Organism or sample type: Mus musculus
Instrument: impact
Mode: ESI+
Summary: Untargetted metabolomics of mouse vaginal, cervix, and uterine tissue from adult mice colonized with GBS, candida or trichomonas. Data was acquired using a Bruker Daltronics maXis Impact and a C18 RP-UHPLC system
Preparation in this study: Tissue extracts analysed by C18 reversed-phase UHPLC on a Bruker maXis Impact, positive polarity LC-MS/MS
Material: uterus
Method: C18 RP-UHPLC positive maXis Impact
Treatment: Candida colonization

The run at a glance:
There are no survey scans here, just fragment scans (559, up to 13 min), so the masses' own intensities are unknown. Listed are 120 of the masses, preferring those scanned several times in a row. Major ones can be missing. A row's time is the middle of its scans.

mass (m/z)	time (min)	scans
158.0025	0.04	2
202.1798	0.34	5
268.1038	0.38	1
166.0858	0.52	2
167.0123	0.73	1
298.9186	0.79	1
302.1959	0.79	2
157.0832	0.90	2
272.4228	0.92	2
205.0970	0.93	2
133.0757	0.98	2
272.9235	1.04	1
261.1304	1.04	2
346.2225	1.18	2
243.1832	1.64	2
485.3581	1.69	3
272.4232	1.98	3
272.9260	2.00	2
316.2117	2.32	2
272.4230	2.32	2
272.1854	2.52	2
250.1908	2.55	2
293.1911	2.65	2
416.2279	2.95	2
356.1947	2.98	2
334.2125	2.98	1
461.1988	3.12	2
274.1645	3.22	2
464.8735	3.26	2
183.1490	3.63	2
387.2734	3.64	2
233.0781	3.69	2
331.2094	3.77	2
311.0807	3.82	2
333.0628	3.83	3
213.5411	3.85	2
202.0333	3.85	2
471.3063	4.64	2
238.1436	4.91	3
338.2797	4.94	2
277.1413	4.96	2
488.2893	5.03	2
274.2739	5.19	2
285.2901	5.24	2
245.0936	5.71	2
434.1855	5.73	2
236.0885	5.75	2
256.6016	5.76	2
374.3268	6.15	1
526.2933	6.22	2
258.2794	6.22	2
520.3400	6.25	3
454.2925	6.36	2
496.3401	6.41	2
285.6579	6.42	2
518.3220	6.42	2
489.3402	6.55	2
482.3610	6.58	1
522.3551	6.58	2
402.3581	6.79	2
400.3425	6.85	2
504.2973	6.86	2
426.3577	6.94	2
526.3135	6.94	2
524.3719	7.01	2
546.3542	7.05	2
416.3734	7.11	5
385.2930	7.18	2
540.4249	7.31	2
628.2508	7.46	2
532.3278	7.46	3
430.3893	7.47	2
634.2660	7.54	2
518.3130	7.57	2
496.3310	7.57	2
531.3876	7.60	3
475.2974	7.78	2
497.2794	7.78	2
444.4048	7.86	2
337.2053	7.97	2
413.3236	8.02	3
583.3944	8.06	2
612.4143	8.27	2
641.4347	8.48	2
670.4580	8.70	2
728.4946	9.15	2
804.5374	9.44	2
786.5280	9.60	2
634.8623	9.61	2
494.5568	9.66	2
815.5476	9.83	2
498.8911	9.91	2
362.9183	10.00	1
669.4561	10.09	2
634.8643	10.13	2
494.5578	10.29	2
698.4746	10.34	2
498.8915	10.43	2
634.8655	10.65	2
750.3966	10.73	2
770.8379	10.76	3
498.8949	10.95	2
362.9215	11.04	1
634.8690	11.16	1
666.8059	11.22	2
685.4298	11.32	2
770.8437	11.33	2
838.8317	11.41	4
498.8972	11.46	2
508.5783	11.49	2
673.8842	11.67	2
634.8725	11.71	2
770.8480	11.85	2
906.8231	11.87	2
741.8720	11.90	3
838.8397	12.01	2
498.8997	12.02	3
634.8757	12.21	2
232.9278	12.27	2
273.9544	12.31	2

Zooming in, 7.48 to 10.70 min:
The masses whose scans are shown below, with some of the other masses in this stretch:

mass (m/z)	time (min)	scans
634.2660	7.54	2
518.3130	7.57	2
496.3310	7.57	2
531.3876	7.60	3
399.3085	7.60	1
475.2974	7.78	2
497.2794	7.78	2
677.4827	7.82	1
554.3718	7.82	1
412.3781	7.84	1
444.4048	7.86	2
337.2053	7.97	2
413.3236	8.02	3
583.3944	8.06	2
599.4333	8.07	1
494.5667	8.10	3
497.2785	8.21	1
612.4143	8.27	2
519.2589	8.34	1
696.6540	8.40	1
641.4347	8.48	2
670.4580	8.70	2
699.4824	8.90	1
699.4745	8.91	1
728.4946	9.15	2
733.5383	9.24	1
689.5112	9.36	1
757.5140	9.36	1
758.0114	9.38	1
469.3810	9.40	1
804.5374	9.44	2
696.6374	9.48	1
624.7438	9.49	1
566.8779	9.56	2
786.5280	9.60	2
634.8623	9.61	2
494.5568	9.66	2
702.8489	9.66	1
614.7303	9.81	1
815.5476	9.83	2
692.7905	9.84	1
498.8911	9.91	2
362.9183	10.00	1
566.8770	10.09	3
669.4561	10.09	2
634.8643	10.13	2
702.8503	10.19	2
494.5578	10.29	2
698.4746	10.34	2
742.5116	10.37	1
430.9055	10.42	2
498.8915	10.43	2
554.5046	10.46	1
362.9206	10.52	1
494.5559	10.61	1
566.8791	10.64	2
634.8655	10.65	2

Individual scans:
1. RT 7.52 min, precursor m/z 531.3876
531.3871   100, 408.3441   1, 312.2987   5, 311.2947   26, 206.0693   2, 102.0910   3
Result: Ion formula probably C27H56NaO8+. Likely class: Organooxygen compounds. Another ion of the same compound would help confirm this.

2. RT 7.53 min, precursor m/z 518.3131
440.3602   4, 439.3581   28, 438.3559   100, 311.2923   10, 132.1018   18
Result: Neutral losses: SO3 to 438.3559. Ion C24H49NNaO7S+, likely [M+Na]+ of C24H49NO7S; structure open.
Ranked candidates for C24H49NO7S [M+Na]+: 0.21 CCCCCCCCCCCCCCCCCC(=O)OCCN(CCO)CCOS(=O)(=O)O (in silico); 0.79 other

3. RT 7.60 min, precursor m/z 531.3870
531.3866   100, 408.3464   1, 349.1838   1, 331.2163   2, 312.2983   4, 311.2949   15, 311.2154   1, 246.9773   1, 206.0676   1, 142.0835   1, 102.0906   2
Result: Ion C27H56NaO8+, likely [M+Na]+ of C27H56O8; structure open. Likely class: Organooxygen compounds. Another ion of the same compound would help confirm this.

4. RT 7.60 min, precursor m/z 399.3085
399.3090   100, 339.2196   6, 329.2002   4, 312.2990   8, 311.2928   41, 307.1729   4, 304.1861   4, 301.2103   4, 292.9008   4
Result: Candidate ion formulas, none certain: C23H43O5+ 0.08.

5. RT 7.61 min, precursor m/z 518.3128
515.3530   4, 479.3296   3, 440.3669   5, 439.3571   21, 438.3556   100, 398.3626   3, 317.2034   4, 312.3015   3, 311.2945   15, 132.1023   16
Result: Neutral losses: SO3 to 438.3556. Ion C24H49NNaO7S+, likely [M+Na]+ of C24H49NO7S; structure open.
Ranked candidates for C24H49NO7S [M+Na]+: 0.21 CCCCCCCCCCCCCCCCCC(=O)OCCN(CCO)CCOS(=O)(=O)O (in silico); 0.79 other

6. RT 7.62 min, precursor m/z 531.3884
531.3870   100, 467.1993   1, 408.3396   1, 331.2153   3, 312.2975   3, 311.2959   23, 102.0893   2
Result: Ion formula probably C27H56NaO8+. Another ion of the same compound would help confirm this.

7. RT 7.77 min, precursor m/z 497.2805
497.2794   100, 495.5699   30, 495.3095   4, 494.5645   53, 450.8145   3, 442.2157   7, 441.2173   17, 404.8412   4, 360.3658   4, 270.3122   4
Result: Neutral losses: C4H8 to 441.2173. Ion formula probably C24H41N4O5S+. A better scan would help confirm this.

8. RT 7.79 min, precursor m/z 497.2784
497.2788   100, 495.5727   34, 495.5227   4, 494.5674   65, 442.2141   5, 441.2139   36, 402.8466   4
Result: Neutral losses: C4H8 to 441.2139. Ion formula probably C24H41N4O5S+. A better scan would help confirm this.

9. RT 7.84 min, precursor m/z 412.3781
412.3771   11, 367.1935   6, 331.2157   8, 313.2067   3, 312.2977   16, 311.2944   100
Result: Ion formula probably C25H50NO3+.
Ranked candidates for C25H50NO3 [M]+: 0.24 2-(4-methylmorpholin-4-ium-4-yl)ethyl octadecanoate, CCCCCCCCCCCCCCCCCC(=O)OCC[N+]1(C)CCOCC1; 0.76 other

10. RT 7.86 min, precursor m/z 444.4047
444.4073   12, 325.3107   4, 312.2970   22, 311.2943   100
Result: Ion formula probably C26H54NO4+.
Ranked candidates for C26H54NO4 [M]+: 0.11 CCCCCCCCCCCCCCCCCC(=O)OCC[N+](C)(C)CCOCCO (in silico); 0.89 other

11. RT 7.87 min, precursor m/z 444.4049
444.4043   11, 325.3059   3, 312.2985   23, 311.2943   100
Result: Ion formula probably C26H54NO4+.
Ranked candidates for C26H54NO4 [M]+: 0.11 CCCCCCCCCCCCCCCCCC(=O)OCC[N+](C)(C)CCOCCO (in silico); 0.89 other

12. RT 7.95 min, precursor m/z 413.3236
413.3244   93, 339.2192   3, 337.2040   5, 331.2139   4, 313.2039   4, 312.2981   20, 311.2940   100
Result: Candidate ion formulas, none certain: C24H45O5+ 0.11.

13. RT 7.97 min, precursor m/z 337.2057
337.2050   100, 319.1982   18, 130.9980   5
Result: Ion formula probably C19H30ClN2O+. A better scan would help confirm this.

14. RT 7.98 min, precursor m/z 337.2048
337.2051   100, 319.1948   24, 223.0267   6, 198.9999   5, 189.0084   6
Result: Ion formula probably C19H30ClN2O+. A better scan would help confirm this.

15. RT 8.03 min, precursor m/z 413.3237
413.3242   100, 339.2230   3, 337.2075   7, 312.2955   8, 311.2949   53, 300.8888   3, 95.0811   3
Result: Candidate ion formulas, none certain: C24H45O5+ 0.11.

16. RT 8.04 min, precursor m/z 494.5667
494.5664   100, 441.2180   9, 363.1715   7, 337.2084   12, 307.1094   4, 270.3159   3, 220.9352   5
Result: Ion formula probably C34H72N+.

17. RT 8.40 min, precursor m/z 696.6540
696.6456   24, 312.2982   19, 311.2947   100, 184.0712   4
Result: Ion formula probably C43H86NO5+.
Ranked candidates for C43H86NO5 [M]+: 0.36 2-hydroxyethyl-methyl-bis(2-octadecanoyloxyethyl)azanium, CCCCCCCCCCCCCCCCCC(=O)OCC[N+](C)(CCO)CCOC(=O)CCCCCCCCCCCCCCCCC; 0.64 other

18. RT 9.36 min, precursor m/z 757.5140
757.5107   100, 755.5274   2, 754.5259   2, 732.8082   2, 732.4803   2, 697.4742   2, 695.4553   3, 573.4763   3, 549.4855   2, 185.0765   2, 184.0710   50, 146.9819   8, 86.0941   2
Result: Ion formula probably C40H74N2O9P+. A better scan would help confirm this.

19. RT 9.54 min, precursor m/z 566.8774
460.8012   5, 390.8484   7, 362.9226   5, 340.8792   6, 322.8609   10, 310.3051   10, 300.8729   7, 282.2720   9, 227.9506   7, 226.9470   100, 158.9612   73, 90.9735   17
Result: Likely inorganic or metal-containing ion.

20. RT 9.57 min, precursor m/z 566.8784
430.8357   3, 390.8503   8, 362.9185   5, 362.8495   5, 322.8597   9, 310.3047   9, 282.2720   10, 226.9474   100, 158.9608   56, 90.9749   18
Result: Likely inorganic or metal-containing ion.

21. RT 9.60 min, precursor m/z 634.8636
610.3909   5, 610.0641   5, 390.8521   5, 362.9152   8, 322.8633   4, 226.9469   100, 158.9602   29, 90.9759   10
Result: Likely inorganic or metal-containing ion.

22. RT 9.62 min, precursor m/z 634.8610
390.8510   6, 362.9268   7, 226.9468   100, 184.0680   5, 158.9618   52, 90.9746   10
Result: Likely inorganic or metal-containing ion.

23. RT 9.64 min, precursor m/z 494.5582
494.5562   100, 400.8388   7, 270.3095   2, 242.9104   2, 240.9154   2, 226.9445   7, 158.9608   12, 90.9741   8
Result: Likely inorganic or metal-containing ion.

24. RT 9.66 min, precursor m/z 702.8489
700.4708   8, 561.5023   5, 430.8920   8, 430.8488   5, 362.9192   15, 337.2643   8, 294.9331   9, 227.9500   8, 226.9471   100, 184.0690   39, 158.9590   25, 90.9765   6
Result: Likely salt cluster ion: C7H14O21P2Na9+.

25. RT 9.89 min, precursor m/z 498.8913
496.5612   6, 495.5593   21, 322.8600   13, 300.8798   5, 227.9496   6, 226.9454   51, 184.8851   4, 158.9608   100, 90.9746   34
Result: Likely inorganic or metal-containing ion.

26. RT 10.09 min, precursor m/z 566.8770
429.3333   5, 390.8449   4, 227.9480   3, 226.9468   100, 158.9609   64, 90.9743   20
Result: Likely inorganic or metal-containing ion.

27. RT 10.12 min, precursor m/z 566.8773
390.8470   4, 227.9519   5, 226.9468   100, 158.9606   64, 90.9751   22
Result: Likely inorganic or metal-containing ion.

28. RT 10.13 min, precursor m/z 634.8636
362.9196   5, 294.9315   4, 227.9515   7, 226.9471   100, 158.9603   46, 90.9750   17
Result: Likely inorganic or metal-containing ion.

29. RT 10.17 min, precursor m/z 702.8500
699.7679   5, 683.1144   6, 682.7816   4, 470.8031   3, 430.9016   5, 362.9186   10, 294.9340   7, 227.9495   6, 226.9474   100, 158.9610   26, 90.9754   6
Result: Likely salt cluster ion: C7H14O21P2Na9+.

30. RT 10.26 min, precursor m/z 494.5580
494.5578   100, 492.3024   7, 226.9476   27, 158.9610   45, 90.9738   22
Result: Likely inorganic or metal-containing ion.

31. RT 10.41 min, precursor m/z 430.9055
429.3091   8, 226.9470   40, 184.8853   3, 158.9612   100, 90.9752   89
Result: Likely inorganic or metal-containing ion.

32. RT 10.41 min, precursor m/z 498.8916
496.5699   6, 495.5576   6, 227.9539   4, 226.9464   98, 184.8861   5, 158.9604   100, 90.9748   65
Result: Likely inorganic or metal-containing ion.

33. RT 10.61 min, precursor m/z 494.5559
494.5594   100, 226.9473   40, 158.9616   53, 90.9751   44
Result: Likely inorganic or metal-containing ion.

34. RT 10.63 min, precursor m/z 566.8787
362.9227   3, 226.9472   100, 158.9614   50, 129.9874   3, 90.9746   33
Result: Likely inorganic or metal-containing ion.

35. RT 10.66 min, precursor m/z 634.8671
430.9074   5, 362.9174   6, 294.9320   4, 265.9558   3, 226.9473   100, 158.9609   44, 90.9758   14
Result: Likely inorganic or metal-containing ion.

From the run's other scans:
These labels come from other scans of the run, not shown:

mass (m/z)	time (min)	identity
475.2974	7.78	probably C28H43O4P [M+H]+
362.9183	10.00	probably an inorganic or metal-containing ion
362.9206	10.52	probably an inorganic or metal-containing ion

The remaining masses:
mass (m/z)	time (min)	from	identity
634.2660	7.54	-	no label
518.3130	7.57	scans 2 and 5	probably C24H49NO7S [M+Na]+
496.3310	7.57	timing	probably [M+H]+ of the molecule that gives 518.3130 (C24H49NO7S)
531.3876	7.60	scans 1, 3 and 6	probably C27H56O8 [M+Na]+
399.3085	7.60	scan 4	no label
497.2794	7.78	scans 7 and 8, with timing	tentatively C24H41N4O5S+, though it may just be [M+Na]+ of the molecule that gives 475.2974 (C28H43O4P)
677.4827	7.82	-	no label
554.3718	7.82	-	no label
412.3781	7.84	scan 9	tentatively C25H50NO3+
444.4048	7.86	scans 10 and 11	tentatively C26H54NO4+
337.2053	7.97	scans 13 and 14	tentatively C19H30ClN2O+
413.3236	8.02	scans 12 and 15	no label
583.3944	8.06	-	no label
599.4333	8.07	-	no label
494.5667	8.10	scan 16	tentatively C34H72N+
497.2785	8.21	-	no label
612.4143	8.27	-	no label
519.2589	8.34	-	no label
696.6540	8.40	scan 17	tentatively C43H86NO5+
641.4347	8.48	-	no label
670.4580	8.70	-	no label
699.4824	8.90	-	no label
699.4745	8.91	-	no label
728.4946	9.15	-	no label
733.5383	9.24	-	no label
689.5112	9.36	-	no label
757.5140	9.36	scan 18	tentatively C40H74N2O9P+
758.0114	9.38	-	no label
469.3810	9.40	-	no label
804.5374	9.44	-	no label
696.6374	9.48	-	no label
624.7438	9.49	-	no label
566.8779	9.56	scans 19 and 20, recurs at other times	probably an inorganic or metal-containing ion (perhaps background, or a peak's tail)
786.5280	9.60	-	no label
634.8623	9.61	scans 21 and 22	probably an inorganic or metal-containing ion
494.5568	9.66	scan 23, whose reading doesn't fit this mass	no label
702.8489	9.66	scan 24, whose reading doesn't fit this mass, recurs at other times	no label (perhaps background, or a peak's tail)
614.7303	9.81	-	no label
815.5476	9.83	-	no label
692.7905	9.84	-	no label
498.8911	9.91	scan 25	probably an inorganic or metal-containing ion
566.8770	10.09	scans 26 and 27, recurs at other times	probably an inorganic or metal-containing ion (perhaps background, or a peak's tail)
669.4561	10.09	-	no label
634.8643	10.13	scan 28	probably an inorganic or metal-containing ion
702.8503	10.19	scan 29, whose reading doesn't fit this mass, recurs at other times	no label (perhaps background, or a peak's tail)
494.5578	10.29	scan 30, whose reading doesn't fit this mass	no label
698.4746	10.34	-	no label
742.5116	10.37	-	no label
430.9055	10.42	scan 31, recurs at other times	probably an inorganic or metal-containing ion (perhaps background, or a peak's tail)
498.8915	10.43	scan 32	probably an inorganic or metal-containing ion
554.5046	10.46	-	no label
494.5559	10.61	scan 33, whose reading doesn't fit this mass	no label
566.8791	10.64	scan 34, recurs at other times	probably an inorganic or metal-containing ion (perhaps background, or a peak's tail)
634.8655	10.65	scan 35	probably an inorganic or metal-containing ion

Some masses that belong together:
- At 7.57 min, 2 masses probably come from one molecule, C24H49NO7S: 518.3130 [M+Na]+ and 496.3310 [M+H]+.